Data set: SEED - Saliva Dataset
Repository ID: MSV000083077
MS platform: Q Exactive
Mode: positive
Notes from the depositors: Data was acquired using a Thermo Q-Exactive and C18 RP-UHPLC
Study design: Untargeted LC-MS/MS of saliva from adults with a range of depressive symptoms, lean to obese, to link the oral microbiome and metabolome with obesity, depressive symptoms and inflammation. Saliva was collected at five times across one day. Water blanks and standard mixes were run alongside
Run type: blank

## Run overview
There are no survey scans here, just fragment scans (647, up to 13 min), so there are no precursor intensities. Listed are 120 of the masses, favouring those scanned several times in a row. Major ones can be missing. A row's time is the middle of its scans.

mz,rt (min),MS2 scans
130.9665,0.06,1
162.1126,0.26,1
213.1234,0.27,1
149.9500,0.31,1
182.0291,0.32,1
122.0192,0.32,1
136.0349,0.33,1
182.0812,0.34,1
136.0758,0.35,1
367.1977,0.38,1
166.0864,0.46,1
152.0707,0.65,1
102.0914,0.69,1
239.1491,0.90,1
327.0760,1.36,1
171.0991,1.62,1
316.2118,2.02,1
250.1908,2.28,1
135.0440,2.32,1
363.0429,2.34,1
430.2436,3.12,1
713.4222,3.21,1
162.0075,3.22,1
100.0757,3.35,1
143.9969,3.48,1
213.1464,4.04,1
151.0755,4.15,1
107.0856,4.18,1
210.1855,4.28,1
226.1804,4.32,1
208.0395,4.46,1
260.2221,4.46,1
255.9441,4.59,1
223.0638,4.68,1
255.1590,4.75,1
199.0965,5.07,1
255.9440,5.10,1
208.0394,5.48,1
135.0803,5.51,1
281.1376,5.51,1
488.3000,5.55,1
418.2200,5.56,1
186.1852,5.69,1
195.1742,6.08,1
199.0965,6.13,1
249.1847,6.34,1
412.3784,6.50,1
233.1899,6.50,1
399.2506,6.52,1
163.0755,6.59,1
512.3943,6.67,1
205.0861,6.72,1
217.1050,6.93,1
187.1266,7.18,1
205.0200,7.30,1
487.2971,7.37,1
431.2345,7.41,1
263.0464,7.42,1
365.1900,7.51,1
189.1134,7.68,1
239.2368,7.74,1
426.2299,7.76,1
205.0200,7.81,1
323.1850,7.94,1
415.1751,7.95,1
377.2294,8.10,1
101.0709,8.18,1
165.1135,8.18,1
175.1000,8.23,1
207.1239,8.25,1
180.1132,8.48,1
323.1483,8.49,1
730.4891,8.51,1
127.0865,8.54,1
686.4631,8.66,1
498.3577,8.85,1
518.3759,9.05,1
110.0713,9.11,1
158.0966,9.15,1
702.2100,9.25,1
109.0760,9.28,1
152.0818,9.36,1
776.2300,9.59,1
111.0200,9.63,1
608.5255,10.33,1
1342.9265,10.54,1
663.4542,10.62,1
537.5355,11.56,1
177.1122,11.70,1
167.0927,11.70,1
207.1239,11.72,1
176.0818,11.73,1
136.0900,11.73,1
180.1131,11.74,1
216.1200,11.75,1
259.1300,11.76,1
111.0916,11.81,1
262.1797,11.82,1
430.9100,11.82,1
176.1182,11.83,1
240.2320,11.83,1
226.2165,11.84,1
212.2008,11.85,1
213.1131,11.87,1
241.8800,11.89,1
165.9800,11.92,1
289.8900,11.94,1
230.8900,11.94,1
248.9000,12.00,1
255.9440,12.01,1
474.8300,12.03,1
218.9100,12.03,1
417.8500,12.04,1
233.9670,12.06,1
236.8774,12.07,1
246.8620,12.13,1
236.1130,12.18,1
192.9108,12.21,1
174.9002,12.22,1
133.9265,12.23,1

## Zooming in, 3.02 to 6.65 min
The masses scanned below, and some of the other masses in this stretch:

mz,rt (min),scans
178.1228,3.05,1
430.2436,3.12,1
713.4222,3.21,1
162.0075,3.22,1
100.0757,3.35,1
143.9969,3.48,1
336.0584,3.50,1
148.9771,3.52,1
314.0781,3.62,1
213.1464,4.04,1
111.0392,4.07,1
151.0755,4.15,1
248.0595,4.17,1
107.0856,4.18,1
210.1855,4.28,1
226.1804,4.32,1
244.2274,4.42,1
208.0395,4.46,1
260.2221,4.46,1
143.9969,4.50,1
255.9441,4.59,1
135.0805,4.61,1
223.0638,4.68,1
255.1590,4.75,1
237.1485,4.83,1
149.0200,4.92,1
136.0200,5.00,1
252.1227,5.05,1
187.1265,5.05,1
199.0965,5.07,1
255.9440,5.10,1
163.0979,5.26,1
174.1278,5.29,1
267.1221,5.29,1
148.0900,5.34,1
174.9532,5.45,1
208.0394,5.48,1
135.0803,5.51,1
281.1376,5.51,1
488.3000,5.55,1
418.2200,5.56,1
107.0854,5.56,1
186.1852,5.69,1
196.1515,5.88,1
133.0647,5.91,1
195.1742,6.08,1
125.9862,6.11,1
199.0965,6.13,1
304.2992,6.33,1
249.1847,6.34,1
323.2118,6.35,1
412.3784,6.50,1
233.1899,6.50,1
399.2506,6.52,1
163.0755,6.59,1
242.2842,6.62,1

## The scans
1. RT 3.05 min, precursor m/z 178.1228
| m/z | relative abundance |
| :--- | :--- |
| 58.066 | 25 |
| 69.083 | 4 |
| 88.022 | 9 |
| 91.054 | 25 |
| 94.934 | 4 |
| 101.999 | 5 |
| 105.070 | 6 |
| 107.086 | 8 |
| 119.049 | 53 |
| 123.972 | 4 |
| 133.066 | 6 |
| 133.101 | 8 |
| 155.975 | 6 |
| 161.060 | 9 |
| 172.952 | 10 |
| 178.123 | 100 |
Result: Mass differences fit CH3NO to 133.101, C2H7N to 133.066, C3H9N to 119.049. Assigned ions: 119.049 C8H7O+, 91.054 C7H7+, 58.066 C3H8N+. Likely formula C11H16NO ([M]+, ion C11H16NO+). (p = 0.83).
Possible structures for C11H16NO [M]+ (probability): (2-formylphenyl)methyl-trimethylazanium, C[N+](C)(C)Cc1ccccc1C=O (18%) | trimethyl(phenacyl)azanium, C[N+](C)(C)CC(=O)c1ccccc1 (14%) | (3-formylphenyl)methyl-trimethylazanium, C[N+](C)(C)Cc1cccc(C=O)c1 (12%) | (4-formylphenyl)methyl-trimethylazanium, C[N+](C)(C)Cc1ccc(C=O)cc1 (10%) | none of these (46%)

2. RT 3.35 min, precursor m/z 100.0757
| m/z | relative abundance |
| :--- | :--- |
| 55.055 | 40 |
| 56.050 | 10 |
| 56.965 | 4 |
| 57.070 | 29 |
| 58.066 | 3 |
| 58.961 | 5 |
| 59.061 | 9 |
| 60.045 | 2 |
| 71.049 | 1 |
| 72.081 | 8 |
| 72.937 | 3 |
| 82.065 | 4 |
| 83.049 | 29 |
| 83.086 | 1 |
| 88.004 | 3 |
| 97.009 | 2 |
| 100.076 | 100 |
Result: Peaks explained: 83.049 C5H7O+, 82.065 C5H8N+, 72.081 C4H10N+, 57.070 C4H9+, 56.050 C3H6N+, 55.055 C4H7+. Composition C5H10NO+; not identified further. (p = 1.00)

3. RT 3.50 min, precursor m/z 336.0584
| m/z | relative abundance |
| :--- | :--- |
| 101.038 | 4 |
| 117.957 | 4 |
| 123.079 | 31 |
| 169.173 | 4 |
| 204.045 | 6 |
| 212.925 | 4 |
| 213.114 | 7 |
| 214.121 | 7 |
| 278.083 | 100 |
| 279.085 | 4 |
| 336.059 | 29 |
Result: No annotation.

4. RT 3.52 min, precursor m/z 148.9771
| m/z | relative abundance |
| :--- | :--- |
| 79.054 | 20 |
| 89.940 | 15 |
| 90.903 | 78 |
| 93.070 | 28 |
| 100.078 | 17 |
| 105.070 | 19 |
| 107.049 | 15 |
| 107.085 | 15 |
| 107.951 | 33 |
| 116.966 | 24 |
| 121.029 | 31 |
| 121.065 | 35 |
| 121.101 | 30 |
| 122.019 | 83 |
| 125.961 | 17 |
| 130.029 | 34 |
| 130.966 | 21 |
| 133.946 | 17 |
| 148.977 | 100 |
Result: Mass differences fit H2O to 130.966.

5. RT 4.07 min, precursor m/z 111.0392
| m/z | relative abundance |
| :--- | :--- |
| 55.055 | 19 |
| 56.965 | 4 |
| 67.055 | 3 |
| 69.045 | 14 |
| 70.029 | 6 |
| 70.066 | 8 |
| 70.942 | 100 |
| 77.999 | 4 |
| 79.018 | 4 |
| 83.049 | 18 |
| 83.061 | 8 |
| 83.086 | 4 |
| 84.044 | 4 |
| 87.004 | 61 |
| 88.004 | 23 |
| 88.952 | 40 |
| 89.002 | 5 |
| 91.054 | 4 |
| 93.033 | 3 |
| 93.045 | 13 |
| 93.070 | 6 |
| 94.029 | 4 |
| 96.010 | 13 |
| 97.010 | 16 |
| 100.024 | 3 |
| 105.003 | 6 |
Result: No annotation.

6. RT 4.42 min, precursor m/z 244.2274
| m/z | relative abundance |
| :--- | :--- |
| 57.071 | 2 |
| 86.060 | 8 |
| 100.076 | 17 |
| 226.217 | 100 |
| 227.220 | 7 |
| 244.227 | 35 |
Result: Peaks explained: 226.217 C14H28NO+, 100.076 C5H10NO+, 86.060 C4H8NO+. Likely formula C14H29NO2 ([M+H]+, ion C14H30NO2+). (p = 0.95)

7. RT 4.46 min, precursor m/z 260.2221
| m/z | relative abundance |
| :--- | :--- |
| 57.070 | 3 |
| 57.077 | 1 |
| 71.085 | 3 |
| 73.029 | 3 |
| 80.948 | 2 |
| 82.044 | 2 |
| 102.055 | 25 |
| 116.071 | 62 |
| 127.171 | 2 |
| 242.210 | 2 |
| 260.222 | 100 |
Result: Fragments: 116.071 C5H10NO2+, 102.055 C4H8NO2+, 73.029 C3H5O2+, 71.085 C5H11+, 57.070 C4H9+. Likely formula C14H29NO3 ([M+H]+, ion C14H30NO3+). (p = 0.89)

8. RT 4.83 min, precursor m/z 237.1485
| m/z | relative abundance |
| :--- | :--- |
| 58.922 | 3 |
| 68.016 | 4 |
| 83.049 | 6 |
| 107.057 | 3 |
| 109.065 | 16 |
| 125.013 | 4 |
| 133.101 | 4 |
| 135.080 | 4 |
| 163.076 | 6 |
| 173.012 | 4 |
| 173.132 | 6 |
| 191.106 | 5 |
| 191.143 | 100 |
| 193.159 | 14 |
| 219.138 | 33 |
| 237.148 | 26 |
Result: Assigned product ions: 219.138 C14H19O2+, 193.159 C13H21O+, 191.143 C13H19O+, 173.132 C13H17+, 109.065 C7H9O+, 83.049 C5H7O+. Likely formula C14H20O3 ([M+H]+, ion C14H21O3+). (p = 0.95)

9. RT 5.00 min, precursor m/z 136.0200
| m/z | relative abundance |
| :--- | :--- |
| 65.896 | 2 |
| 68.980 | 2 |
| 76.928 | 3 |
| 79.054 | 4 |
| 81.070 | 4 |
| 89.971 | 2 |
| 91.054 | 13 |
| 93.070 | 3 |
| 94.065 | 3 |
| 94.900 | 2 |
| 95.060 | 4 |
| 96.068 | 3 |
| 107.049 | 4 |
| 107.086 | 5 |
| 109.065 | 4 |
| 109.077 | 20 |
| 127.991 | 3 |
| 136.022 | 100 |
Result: Unassigned.

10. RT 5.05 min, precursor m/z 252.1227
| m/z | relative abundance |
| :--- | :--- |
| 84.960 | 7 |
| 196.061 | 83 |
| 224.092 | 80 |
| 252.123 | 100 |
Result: Mass differences fit C2H4 to 224.092, C4H8 to 196.061. [M+H]+ of C13H17NO4, probably CCOC(=O)c1cc(C(=O)OCC)c(C)nc1C. (p = 0.74). Class: Pyridines and derivatives.
Possible structures for C13H17NO4 [M+H]+ (probability): CCOC(=O)c1cc(C(=O)OCC)c(C)nc1C (74%) | none of these (26%)

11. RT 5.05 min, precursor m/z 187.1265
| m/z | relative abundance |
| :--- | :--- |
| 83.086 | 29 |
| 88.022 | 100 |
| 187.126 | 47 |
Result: [M+H]+ of C9H18N2S; a weak lead is 3-cyclohexyl-1,1-dimethylthiourea, CN(C)C(=S)NC1CCCCC1 or something close to it. (p = 0.52).
Possible structures for C9H18N2S [M+H]+ (probability): 3-cyclohexyl-1,1-dimethylthiourea, CN(C)C(=S)NC1CCCCC1 (45%) | none of these (55%)

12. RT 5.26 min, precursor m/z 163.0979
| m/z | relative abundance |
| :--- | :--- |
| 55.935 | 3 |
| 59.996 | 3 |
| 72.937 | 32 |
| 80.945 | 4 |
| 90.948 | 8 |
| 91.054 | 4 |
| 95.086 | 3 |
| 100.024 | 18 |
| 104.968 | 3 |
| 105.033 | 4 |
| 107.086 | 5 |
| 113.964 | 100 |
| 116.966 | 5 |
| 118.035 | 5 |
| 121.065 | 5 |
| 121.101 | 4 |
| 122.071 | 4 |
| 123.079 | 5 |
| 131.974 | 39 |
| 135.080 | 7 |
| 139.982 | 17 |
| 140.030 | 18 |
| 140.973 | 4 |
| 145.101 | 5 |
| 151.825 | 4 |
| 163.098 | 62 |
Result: Best ion formula, uncertain: C8H11N4+. This spectrum alone may not be enough to confirm it. Some main peaks are unassigned, so the spectrum may be mixed.

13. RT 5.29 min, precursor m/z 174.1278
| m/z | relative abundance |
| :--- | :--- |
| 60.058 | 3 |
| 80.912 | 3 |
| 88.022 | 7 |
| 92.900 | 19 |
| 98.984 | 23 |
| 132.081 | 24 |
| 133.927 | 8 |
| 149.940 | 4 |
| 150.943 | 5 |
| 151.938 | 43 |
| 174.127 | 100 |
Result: Mass differences fit C3H6 to 132.081. Best ion formula, uncertain: C12H16N+.

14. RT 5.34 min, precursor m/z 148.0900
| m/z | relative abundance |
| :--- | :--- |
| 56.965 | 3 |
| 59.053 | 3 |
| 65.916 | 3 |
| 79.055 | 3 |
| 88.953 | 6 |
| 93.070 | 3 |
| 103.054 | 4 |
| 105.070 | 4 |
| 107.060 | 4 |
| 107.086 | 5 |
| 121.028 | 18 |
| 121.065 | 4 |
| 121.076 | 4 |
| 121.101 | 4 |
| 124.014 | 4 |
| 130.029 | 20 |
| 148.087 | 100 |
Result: By mass alone: 121.065 C8H9O+, 105.070 C8H9+, 93.070 C7H9+, 79.055 C6H7+.

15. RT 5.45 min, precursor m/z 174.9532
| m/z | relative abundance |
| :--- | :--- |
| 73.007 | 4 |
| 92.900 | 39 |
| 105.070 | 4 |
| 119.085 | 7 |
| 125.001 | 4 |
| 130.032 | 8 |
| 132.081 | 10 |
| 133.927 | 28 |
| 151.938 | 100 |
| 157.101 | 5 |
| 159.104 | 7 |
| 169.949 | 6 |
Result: Likely inorganic or metal-containing ion. (p = 0.80)

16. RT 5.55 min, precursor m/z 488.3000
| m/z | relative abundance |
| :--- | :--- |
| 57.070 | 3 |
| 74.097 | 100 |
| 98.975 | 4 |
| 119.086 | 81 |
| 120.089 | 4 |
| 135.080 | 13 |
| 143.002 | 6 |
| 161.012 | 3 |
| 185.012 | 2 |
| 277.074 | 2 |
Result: By mass alone: 135.080 C9H11O+, 119.086 C9H11+, 74.097 C4H12N+.

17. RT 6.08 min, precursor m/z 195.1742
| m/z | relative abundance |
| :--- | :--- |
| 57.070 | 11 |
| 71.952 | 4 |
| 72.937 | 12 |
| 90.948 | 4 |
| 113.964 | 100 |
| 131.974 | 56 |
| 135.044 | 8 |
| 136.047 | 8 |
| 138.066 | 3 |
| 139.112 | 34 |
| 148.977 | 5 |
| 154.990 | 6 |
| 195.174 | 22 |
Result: Mass differences fit C4H8 to 139.112. Best ion formula, uncertain: C13H23O+. Another ion of the same compound would help confirm this. Some main peaks are unassigned, so the spectrum may be mixed.

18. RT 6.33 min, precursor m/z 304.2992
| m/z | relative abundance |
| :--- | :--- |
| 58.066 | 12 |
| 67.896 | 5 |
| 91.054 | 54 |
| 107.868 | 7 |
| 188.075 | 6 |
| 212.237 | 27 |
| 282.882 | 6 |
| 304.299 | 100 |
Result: Fragments: 212.237 C14H30N+, 91.054 C7H7+. Benzododecinium, CCCCCCCCCCCC[N+](C)(C)Cc1ccccc1 or a close isomer (C21H38N, [M]+). (p = 0.94) Class: Benzene and substituted derivatives.

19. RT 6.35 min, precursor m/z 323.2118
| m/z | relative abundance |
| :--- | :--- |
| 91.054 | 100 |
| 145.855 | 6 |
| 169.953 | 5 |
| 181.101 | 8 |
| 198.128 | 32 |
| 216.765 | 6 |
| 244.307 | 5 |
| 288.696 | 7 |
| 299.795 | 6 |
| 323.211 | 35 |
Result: Assigned ions: 198.128 C14H16N+, 181.101 C14H13+, 91.054 C7H7+. Likely formula C21H26N2O ([M+H]+, ion C21H27N2O+). (p = 0.97). Class: Benzene and substituted derivatives.
Possible structures for C21H26N2O [M+H]+ (probability): 3-Cyclohexyl-1,1-dibenzylurea, O=C(NC1CCCCC1)N(Cc1ccccc1)Cc1ccccc1 (34%) | none of these (66%)

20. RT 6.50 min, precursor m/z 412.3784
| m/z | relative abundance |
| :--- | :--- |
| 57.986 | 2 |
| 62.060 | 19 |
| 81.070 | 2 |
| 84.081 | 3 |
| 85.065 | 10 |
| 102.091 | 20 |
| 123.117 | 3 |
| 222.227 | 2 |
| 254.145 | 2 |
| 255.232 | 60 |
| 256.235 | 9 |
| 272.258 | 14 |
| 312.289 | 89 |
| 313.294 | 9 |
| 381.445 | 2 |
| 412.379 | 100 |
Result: Likely formula C25H49NO3 ([M+H]+, ion C25H50NO3+). (p = 0.88). Class: Fatty Acyls.
Possible structures for C25H49NO3 [M+H]+ (probability): CCCCCCCCCCCCCC(=O)OCCN1C(C)(C)CC(O)CC1(C)C (in silico) (18%) | none of these (82%)

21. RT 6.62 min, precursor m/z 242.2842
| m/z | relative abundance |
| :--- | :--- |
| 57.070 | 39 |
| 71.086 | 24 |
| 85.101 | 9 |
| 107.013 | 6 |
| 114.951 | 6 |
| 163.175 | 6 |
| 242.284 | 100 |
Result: Peaks explained: 85.101 C6H13+, 71.086 C5H11+, 57.070 C4H9+. Composition C16H36N+; not identified further. (p = 1.00) Class: Organonitrogen compounds.

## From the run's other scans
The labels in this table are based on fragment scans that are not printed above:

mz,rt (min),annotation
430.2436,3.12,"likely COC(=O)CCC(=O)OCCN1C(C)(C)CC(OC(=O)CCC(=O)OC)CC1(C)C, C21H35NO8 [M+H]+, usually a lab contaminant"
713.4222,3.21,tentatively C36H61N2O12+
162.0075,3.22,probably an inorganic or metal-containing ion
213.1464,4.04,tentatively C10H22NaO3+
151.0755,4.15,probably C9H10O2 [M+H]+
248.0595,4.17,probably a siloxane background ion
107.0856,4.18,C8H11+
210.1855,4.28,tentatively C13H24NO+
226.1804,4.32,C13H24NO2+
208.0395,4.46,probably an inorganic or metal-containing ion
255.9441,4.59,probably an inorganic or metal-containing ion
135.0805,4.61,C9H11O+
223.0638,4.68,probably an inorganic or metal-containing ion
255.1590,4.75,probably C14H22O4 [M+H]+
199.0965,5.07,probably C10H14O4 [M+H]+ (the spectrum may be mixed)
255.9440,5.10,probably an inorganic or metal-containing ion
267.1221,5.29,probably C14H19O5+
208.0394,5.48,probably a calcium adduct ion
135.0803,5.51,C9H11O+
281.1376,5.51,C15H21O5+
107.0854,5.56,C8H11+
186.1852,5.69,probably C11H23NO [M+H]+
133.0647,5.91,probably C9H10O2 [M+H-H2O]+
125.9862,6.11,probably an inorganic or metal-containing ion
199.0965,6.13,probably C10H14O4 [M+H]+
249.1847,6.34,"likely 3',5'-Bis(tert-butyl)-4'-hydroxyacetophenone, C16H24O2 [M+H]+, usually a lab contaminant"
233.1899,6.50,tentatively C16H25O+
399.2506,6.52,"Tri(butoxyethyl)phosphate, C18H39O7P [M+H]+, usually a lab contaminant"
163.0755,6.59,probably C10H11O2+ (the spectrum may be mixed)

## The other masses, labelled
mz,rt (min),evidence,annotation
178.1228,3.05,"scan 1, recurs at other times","probably C11H16NO [M]+ (perhaps background, or a peak's tail)"
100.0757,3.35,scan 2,C5H10NO+
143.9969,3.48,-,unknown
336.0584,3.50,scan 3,unknown
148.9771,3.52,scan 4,unknown
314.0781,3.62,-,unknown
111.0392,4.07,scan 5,unknown
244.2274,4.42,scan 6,probably C14H29NO2 [M+H]+
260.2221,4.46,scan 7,probably C14H29NO3 [M+H]+
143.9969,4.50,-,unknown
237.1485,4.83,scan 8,probably C14H20O3 [M+H]+
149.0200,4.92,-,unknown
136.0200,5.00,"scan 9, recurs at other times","unknown (perhaps background, or a peak's tail)"
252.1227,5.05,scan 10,"likely CCOC(=O)c1cc(C(=O)OCC)c(C)nc1C, C13H17NO4 [M+H]+"
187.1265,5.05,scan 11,"tentatively 3-cyclohexyl-1,1-dimethylthiourea or an isomer, C9H18N2S [M+H]+"
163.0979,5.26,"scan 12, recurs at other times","tentatively C8H11N4+ (the spectrum may be mixed) (perhaps background, or a peak's tail)"
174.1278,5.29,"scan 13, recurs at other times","tentatively C12H16N+ (perhaps background, or a peak's tail)"
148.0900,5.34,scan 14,unknown
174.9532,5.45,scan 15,probably an inorganic or metal-containing ion
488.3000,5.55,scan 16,unknown
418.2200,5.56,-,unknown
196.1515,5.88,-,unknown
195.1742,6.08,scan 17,tentatively C13H23O+ (the spectrum may be mixed)
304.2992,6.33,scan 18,"Benzododecinium or an isomer, C21H38N [M]+, usually a lab contaminant"
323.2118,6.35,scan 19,probably C21H26N2O [M+H]+
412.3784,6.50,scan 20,probably C25H49NO3 [M+H]+
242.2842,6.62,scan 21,C16H36N+